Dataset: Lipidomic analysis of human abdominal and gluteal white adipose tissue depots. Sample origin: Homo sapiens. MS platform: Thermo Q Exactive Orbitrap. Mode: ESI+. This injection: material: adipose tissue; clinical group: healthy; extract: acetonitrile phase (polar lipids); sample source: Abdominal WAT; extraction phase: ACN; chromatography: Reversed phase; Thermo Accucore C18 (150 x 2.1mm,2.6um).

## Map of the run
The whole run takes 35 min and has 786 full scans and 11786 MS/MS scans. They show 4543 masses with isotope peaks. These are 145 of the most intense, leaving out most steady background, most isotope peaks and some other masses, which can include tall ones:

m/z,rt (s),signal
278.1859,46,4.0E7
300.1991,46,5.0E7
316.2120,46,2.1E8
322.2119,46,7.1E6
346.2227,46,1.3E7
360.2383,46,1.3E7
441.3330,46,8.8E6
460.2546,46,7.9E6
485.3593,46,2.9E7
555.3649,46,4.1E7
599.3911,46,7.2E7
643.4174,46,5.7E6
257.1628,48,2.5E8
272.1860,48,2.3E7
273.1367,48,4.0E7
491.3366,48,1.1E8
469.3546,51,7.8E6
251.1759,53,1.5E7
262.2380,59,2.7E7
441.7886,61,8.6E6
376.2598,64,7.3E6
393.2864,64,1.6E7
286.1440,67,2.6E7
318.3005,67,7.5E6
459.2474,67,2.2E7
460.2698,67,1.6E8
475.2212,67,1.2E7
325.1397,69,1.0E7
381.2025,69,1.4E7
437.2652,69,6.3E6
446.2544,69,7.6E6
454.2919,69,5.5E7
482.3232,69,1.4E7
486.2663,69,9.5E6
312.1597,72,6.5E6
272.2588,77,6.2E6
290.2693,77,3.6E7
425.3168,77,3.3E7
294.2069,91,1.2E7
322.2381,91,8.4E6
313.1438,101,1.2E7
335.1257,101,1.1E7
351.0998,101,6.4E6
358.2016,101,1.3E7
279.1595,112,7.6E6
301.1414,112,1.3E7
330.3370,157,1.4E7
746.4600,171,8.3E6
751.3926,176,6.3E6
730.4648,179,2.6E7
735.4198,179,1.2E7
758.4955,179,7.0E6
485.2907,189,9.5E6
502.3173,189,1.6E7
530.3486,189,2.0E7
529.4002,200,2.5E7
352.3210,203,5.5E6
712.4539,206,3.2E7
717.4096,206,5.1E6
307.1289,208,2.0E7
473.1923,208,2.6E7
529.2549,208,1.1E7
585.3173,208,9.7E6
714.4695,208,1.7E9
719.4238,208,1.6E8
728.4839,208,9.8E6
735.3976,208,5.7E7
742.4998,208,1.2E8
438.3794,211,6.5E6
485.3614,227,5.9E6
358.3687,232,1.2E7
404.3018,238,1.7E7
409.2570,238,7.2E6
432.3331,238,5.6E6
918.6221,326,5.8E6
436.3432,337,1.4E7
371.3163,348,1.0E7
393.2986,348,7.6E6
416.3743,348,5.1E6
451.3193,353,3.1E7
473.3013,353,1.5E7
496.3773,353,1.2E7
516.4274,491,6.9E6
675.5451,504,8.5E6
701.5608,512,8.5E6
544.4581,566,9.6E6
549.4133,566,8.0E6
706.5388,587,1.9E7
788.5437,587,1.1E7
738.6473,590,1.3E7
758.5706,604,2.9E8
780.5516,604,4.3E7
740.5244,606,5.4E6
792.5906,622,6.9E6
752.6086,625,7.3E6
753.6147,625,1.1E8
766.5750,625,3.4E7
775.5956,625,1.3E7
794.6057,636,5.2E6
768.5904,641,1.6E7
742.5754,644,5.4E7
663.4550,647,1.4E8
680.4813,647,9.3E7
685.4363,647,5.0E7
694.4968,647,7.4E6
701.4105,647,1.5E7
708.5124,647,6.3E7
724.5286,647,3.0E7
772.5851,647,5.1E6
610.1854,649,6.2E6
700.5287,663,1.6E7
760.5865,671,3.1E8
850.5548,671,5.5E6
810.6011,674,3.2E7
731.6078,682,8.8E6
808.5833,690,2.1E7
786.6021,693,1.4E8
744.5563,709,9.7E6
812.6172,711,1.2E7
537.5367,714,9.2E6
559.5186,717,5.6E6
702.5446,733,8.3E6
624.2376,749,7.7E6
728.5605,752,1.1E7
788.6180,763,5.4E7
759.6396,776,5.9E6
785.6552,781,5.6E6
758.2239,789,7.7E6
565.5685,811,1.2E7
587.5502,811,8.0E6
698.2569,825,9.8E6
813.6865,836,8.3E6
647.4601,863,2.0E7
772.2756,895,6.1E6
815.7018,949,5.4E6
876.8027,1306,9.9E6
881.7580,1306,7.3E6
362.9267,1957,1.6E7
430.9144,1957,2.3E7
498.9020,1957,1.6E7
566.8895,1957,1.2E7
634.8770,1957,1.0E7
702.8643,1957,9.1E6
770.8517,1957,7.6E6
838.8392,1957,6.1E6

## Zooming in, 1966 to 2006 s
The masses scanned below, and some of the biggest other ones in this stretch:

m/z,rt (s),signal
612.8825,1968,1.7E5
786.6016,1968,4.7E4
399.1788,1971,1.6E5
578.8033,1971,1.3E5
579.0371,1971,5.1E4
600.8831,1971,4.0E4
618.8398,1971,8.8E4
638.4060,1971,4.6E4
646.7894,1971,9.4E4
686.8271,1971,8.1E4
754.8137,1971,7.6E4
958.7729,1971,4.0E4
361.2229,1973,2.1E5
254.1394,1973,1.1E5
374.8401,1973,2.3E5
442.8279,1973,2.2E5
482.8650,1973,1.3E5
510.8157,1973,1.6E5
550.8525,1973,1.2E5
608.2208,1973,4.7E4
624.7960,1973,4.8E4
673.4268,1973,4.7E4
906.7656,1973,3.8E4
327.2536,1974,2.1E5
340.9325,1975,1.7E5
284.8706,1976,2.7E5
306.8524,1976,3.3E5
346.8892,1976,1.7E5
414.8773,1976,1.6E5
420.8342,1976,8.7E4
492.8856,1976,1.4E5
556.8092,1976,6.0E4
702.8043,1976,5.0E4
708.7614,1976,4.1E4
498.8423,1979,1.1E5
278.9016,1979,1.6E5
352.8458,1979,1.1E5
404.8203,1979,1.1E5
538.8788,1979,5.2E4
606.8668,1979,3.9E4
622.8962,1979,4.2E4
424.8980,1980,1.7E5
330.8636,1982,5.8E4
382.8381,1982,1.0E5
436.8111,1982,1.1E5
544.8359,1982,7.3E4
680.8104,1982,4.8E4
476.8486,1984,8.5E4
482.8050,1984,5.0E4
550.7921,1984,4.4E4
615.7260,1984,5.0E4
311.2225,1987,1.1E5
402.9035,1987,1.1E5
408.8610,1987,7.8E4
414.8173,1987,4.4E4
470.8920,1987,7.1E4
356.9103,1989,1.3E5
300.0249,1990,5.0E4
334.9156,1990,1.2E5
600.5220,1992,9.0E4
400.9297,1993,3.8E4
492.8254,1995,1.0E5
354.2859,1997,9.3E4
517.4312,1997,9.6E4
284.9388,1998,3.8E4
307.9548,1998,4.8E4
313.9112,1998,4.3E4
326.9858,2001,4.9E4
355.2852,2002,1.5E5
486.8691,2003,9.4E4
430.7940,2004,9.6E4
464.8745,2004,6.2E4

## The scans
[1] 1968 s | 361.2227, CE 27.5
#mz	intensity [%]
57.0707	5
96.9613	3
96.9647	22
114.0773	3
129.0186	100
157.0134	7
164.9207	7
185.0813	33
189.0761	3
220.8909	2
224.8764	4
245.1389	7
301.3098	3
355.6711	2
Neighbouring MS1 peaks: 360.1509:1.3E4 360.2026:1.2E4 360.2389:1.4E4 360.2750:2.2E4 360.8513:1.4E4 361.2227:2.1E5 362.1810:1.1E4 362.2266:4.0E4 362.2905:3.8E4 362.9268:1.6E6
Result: [M+H]+ of C18H32O7, probably Tributyl citrate, CCCCOC(=O)CC(O)(CC(=O)OCCCC)C(=O)OCCCC. Confidence 0.81. Class: Carboxylic acids and derivatives.
Fragment ions: 245.1389 C12H21O5+ (piece *C(O)(CC(=O)OCCCC)C(=O)OCCCC) | 185.0813 C9H13O4+ (C9H20O3 lost) | 157.0134 C6H5O5+ | 129.0186 C5H5O4+ | 57.0707 C4H9+ (piece *CCCC)
Possible structures for C18H32O7 [M+H]+ (probability): Tributyl citrate, CCCCOC(=O)CC(O)(CC(=O)OCCCC)C(=O)OCCCC 81% | tris(2-methylpropyl) 2-hydroxypropane-1,2,3-tricarboxylate, CC(C)COC(=O)CC(O)(CC(=O)OCC(C)C)C(=O)OCC(C)C 5% | something else 14%

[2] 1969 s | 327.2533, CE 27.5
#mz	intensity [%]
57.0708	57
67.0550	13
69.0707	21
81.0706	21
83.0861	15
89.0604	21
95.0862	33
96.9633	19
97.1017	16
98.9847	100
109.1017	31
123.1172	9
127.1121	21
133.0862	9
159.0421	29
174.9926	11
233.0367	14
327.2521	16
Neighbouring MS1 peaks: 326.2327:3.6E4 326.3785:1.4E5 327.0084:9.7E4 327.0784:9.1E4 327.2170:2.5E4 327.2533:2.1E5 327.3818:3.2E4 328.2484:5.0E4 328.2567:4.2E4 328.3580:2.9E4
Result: Best ion formula, uncertain: C19H35O4+. May be an in-source fragment. Confidence 0.75. The spectrum may be mixed.
Fragment ions: 327.2521 C19H35O4+ (precursor) | 127.1121 C8H15O+ | 123.1172 C9H15+ | 109.1017 C8H13+ | 97.1017 C7H13+ | 95.0862 C7H11+ | 83.0861 C6H11+ | 81.0706 C6H9+ | 69.0707 C5H9+ | 67.0550 C5H7+ | 57.0708 C4H9+

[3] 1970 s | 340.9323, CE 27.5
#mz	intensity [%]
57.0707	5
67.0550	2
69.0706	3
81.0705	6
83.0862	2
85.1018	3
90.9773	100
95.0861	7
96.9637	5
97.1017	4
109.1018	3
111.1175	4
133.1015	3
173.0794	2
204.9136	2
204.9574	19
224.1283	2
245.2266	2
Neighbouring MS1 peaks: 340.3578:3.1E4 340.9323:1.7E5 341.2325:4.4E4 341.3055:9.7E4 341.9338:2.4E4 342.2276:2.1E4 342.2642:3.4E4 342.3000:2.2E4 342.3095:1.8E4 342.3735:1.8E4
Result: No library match. No formula scored well. Small ions: 95.0861 C7H11+, 81.0705 C6H9+. The spectrum may be mixed.

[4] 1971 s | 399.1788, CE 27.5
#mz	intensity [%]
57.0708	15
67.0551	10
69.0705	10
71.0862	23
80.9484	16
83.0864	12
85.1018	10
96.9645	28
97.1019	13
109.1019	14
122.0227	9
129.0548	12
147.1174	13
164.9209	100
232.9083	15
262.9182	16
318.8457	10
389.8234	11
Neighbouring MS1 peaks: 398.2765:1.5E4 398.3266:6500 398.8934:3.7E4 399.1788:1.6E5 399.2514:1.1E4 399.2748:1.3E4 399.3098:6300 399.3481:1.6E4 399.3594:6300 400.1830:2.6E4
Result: Composition C18H32KO7+; not identified further. This ion alone may not settle the call. Much of the strong signal is not assigned to this ion.

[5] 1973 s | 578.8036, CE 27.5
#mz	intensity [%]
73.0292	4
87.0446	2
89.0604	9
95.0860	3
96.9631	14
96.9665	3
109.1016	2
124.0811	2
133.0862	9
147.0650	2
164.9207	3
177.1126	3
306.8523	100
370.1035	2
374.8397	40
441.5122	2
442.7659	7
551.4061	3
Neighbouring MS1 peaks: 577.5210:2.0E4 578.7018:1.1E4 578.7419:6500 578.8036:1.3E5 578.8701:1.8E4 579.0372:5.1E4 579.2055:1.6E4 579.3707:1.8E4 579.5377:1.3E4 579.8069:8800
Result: Reads as inorganic or metal-containing ion. Confidence 0.80.

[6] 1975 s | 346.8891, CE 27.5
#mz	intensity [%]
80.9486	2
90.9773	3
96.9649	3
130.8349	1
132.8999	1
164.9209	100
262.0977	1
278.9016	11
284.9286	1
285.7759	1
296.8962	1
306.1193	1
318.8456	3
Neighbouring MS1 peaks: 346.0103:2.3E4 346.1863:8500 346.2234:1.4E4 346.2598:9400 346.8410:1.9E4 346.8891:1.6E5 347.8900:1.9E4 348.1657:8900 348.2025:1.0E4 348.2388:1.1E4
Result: Reads as inorganic or metal-containing ion. Confidence 0.80.

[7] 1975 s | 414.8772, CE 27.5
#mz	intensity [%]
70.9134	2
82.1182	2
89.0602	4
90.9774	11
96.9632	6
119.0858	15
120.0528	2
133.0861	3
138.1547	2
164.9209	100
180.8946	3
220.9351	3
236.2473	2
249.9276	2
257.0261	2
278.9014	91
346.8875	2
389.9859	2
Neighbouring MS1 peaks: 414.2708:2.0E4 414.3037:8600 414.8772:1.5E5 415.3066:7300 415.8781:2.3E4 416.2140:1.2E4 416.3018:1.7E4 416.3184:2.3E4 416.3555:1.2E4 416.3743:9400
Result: Reads as inorganic or metal-containing ion. Confidence 0.80.

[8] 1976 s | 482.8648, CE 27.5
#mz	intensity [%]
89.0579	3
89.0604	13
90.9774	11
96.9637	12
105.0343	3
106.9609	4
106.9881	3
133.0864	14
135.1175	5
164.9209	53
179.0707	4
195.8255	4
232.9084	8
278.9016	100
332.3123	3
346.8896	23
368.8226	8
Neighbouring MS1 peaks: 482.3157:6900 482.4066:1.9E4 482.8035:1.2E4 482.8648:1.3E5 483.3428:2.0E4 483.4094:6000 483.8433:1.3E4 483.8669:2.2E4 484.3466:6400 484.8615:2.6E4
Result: Reads as inorganic or metal-containing ion. Confidence 0.80.

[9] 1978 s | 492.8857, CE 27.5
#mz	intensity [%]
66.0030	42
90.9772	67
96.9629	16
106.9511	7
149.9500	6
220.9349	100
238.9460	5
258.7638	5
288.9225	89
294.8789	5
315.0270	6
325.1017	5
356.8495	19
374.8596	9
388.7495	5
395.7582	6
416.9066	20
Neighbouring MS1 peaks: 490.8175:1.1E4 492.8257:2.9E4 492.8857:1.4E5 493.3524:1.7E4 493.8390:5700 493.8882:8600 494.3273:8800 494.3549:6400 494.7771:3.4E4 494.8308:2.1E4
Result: Reads as inorganic or metal-containing ion. Confidence 0.80.

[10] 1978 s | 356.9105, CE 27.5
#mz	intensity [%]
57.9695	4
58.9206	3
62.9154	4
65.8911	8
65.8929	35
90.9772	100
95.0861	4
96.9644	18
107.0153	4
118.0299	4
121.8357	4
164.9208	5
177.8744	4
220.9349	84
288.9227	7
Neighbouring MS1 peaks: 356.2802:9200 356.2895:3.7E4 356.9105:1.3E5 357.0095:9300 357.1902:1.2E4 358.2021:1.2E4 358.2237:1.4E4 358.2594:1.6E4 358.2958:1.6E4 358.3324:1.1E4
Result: Reads as inorganic or metal-containing ion. This scan alone may not settle the call. Confidence 0.78.

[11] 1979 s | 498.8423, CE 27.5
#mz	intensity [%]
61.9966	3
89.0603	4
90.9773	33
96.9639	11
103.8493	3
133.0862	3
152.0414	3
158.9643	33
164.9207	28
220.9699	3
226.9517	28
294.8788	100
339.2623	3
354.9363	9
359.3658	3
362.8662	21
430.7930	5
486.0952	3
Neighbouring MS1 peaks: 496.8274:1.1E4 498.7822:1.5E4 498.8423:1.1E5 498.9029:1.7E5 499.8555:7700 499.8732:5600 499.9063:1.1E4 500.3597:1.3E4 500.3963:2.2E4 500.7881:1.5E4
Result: Reads as inorganic or metal-containing ion. Confidence 0.80. The spectrum may be mixed.

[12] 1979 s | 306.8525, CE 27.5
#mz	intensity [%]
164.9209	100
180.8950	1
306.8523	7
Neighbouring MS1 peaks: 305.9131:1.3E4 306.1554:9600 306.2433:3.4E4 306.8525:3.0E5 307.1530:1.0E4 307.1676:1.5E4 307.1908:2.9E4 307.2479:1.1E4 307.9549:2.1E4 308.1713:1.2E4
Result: Reads as inorganic or metal-containing ion. Confidence 0.80.

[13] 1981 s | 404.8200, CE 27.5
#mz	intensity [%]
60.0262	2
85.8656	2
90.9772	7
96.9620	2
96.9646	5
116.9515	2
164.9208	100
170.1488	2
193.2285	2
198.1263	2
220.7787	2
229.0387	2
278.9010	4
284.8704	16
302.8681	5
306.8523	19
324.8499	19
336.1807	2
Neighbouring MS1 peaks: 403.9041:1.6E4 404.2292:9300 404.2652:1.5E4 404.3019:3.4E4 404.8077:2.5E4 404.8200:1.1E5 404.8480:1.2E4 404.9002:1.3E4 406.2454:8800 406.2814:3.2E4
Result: Reads as inorganic or metal-containing ion. Confidence 0.80.

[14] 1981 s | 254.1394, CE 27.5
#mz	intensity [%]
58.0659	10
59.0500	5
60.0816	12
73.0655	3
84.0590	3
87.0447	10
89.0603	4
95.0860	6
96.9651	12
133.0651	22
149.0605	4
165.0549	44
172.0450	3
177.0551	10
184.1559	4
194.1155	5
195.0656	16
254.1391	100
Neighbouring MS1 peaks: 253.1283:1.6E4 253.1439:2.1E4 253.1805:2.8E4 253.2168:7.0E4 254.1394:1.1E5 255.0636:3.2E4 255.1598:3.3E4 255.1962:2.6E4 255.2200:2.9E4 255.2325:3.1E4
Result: Best ion formula, uncertain: C13H20NO4+. This spectrum alone may not be enough to confirm it. Confidence 0.63.
Fragment ions: 254.1391 C13H20NO4+ (precursor) | 195.0656 C10H11O4+ (C3H9N lost) | 177.0551 C10H9O3+ | 165.0549 C9H9O3+ (C4H11NO lost) | 149.0605 C9H9O2+ (C4H11NO2 lost) | 133.0651 C9H9O+ (C4H11NO3 lost) | 95.0860 C7H11+ (C6H9NO4 lost) | 89.0603 C4H9O2+ (C9H11NO2 lost) | 87.0447 C4H7O2+ (C9H13NO2 lost) | 73.0655 C4H9O+ (C9H11NO3 lost) | 60.0816 C3H10N+ (C10H10O4 lost) | 59.0500 C3H7O+ (C10H13NO3 lost) | 58.0659 C3H8N+ (C10H12O4 lost)

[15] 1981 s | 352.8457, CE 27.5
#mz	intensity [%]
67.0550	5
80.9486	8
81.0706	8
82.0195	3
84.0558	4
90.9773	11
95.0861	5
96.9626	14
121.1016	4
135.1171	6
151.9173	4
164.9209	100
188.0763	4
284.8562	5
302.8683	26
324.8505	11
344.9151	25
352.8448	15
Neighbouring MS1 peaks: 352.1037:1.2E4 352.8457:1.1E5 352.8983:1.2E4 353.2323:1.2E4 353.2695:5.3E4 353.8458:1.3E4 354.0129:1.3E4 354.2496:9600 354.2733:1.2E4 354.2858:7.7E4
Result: Reads as inorganic or metal-containing ion. Confidence 0.80. The spectrum may be mixed.

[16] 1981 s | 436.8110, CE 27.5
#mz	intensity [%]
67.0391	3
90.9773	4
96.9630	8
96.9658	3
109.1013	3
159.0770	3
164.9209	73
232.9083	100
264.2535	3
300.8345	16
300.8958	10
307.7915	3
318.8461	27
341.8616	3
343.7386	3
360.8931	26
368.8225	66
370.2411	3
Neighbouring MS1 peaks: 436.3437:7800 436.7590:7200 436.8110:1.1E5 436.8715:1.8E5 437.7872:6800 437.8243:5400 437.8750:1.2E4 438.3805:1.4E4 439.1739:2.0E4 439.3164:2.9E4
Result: Reads as inorganic or metal-containing ion. Confidence 0.80. The spectrum may be mixed.

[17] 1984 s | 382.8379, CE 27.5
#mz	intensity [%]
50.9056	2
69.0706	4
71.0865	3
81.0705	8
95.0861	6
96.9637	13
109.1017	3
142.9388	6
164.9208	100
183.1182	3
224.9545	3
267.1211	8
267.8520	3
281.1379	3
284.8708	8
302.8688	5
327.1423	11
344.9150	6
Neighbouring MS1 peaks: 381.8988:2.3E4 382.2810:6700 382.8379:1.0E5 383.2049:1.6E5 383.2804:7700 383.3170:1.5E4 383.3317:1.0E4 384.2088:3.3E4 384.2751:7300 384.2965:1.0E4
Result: Reads as inorganic or metal-containing ion. Confidence 0.80. The spectrum may be mixed.

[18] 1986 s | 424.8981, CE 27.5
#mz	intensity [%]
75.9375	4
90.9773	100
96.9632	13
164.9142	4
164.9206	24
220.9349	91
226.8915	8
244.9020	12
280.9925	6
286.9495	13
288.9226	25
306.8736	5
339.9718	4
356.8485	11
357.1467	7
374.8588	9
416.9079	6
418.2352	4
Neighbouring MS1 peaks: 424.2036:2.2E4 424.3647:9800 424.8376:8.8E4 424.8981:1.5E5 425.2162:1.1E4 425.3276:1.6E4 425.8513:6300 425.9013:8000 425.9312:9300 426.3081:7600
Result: Reads as inorganic or metal-containing ion. Confidence 0.80.

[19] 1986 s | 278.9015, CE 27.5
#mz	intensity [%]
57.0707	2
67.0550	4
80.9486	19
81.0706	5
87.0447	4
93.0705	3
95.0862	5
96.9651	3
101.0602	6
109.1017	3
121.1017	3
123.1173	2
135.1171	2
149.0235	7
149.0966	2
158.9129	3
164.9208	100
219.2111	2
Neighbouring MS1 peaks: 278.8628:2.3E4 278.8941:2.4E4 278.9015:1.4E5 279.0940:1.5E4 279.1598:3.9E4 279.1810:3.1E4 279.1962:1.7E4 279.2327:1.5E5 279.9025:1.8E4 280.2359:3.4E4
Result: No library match. No formula scored well. The spectrum may be mixed.

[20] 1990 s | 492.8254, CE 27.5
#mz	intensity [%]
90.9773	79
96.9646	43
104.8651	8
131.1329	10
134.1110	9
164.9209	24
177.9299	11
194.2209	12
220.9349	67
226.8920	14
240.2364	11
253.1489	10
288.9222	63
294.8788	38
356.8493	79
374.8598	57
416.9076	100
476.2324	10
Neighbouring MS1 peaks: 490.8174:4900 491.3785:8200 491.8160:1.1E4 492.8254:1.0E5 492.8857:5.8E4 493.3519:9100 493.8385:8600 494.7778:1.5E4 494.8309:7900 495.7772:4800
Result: Reads as inorganic or metal-containing ion. Confidence 0.80.

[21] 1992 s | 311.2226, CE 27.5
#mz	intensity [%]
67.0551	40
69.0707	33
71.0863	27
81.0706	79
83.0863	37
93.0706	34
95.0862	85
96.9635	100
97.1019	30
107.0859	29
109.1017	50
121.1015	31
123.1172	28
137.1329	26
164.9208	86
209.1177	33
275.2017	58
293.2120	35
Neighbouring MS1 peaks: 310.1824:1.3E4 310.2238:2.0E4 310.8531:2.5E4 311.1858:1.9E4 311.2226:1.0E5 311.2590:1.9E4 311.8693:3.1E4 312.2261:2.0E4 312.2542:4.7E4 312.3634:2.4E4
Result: Composition C18H31O4+; not identified further. Confidence 1.00.
Fragment ions: 293.2120 C18H29O3+ (H2O lost) | 275.2017 C18H27O2+ (2 H2O lost) | 209.1177 C12H17O3+ (C6H14O lost) | 137.1329 C10H17+ (C8H14O4 lost) | 123.1172 C9H15+ (C9H16O4 lost) | 121.1015 C9H13+ (C9H18O4 lost) | 109.1017 C8H13+ | 107.0859 C8H11+ | 97.1019 C7H13+ | 95.0862 C7H11+ | 93.0706 C7H9+ | 83.0863 C6H11+ | 81.0706 C6H9+ | 71.0863 C5H11+ | 69.0707 C5H9+ | 67.0551 C5H7+

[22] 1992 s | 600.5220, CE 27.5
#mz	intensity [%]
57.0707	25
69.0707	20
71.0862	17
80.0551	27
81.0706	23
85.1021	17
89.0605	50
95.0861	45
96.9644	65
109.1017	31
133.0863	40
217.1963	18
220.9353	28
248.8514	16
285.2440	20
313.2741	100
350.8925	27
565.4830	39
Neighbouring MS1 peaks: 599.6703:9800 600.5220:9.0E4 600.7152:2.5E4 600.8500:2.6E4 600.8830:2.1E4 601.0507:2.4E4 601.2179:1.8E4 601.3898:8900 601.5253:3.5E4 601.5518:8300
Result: Best ion formula, uncertain: C35H70NO6+. The spectrum may be mixed.
Fragment ions: 565.4830 C35H65O5+ (H2O + NH3 lost) | 313.2741 C19H37O3+ | 285.2440 C17H33O3+ | 217.1963 C16H25+ | 109.1017 C8H13+ | 95.0861 C7H11+ | 85.1021 C6H13+ | 81.0706 C6H9+ | 71.0862 C5H11+ | 69.0707 C5H9+ | 57.0707 C4H9+

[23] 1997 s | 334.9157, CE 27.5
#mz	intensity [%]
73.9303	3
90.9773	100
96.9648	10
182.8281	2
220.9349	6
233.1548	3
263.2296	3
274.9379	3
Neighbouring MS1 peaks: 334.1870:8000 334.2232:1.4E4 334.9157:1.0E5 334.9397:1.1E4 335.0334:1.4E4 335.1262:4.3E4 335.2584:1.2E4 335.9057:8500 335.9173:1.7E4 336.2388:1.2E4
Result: Reads as inorganic or metal-containing ion. Confidence 0.80.

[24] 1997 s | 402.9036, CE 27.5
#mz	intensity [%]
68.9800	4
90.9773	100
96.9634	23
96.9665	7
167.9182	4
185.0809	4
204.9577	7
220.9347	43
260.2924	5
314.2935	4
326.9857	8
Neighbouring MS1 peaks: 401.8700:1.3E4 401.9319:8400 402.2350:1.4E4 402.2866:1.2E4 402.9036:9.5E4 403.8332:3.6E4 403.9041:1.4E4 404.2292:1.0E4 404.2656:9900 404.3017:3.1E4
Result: Reads as inorganic or metal-containing ion. Confidence 0.80.

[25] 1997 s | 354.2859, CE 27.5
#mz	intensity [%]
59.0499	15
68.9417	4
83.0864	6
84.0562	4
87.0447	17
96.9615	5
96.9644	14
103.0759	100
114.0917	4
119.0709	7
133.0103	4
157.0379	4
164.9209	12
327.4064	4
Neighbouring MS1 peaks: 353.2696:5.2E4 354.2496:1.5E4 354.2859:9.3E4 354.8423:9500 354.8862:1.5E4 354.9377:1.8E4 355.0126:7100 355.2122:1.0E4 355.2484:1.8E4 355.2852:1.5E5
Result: Likely formula C17H36O6 ([M+NH4]+, ion C17H40NO6+). Confidence 0.90. Class: Organooxygen compounds.
Fragment ions: 119.0709 C5H11O3+ | 103.0759 C5H11O2+ | 87.0447 C4H7O2+ | 83.0864 C6H11+ | 59.0499 C3H7O+
Possible structures for C17H36O6 [M+NH4]+ (probability): CCCCOCCOCCOCOCCOCCOCCCC 42% | something else 58%

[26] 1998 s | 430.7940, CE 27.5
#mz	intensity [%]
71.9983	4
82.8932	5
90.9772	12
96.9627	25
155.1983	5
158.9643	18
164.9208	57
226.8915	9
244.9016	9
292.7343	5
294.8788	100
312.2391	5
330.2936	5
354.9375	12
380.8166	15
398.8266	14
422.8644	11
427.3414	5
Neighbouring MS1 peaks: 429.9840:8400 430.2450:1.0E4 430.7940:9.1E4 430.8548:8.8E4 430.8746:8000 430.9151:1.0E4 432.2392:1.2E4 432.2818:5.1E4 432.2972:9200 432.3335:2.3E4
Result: Reads as inorganic or metal-containing ion. Confidence 0.80. The spectrum may be mixed.

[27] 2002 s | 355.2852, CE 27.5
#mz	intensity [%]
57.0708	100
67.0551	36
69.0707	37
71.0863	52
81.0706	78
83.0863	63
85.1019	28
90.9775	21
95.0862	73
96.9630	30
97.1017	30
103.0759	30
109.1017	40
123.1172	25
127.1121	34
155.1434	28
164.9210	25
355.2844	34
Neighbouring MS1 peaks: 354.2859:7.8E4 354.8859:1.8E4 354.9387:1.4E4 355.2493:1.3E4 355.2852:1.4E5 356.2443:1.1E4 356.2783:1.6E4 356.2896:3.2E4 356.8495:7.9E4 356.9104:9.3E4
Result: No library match. No formula scored well. Small ions: 155.1434 C10H19O+, 127.1121 C8H15O+, 123.1172 C9H15+, 109.1017 C8H13+, 103.0759 C5H11O2+, 97.1017 C7H13+, 95.0862 C7H11+, 85.1019 C6H13+, 83.0863 C6H11+, 81.0706 C6H9+, 71.0863 C5H11+.

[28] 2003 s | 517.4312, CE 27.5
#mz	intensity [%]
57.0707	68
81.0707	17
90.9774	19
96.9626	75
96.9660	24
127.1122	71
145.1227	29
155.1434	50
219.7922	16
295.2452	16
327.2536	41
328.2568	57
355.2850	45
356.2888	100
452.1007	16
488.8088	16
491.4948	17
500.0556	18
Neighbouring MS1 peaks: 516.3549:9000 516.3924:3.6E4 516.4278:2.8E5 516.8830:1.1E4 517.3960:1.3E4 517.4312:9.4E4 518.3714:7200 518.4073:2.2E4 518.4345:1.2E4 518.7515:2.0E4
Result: Composition C29H58NO6+; not identified further. The selected precursor is its M+1 isotope peak.

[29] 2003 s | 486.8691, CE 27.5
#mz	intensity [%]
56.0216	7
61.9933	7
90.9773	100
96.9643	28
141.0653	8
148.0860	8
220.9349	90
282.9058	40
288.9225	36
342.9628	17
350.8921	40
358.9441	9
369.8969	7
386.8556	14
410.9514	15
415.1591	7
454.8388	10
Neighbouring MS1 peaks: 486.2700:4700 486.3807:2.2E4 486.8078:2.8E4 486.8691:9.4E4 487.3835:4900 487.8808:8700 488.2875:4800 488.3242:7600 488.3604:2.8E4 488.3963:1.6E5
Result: Reads as inorganic or metal-containing ion. Confidence 0.80.

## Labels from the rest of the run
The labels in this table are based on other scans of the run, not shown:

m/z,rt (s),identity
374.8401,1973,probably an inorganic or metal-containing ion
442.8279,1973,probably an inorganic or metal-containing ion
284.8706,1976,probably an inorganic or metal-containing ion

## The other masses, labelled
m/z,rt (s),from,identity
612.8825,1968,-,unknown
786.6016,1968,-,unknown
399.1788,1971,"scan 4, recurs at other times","probably C18H32KO7+ (the spectrum may be mixed) (perhaps background, or a peak's tail)"
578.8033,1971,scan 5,probably an inorganic or metal-containing ion
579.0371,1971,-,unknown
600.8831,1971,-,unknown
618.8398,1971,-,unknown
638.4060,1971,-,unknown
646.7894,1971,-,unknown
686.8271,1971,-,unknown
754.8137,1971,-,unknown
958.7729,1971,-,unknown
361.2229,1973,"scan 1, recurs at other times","likely Tributyl citrate, C18H32O7 [M+H]+, usually a lab contaminant (perhaps background, or a peak's tail)"
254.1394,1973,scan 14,tentatively C13H20NO4+
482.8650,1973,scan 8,probably an inorganic or metal-containing ion
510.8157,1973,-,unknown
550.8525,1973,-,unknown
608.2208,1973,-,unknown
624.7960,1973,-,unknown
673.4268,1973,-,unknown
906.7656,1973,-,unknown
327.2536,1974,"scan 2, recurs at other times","tentatively C19H35O4+ (the spectrum may be mixed) (perhaps background, or a peak's tail)"
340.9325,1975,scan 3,unknown
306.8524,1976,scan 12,probably an inorganic or metal-containing ion
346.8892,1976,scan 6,probably an inorganic or metal-containing ion
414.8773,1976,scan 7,probably an inorganic or metal-containing ion
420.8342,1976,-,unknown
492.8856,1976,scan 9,probably an inorganic or metal-containing ion
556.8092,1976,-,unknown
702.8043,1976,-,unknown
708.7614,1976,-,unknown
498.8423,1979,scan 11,probably an inorganic or metal-containing ion
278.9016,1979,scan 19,unknown
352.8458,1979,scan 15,probably an inorganic or metal-containing ion
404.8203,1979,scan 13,probably an inorganic or metal-containing ion
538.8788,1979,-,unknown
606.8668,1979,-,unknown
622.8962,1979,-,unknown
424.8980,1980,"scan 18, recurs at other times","probably an inorganic or metal-containing ion (perhaps background, or a peak's tail)"
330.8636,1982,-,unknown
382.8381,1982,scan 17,probably an inorganic or metal-containing ion
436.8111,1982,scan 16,probably an inorganic or metal-containing ion
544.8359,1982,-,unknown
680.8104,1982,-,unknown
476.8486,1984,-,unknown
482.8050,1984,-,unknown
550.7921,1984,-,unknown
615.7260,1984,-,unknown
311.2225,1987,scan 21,C18H31O4+
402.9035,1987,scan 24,probably an inorganic or metal-containing ion
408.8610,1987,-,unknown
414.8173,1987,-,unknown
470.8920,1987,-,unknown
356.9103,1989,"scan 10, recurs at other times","probably an inorganic or metal-containing ion (perhaps background, or a peak's tail)"
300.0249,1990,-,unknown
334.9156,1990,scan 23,probably an inorganic or metal-containing ion
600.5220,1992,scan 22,tentatively C35H70NO6+ (the spectrum may be mixed)
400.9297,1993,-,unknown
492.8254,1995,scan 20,probably an inorganic or metal-containing ion
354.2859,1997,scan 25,probably C17H36O6 [M+NH4]+
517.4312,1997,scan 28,perhaps an isotope peak of C29H58NO6+
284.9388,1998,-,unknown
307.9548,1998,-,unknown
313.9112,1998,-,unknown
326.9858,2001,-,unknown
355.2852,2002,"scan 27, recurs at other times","unknown (perhaps background, or a peak's tail)"
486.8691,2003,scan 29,probably an inorganic or metal-containing ion
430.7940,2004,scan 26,probably an inorganic or metal-containing ion
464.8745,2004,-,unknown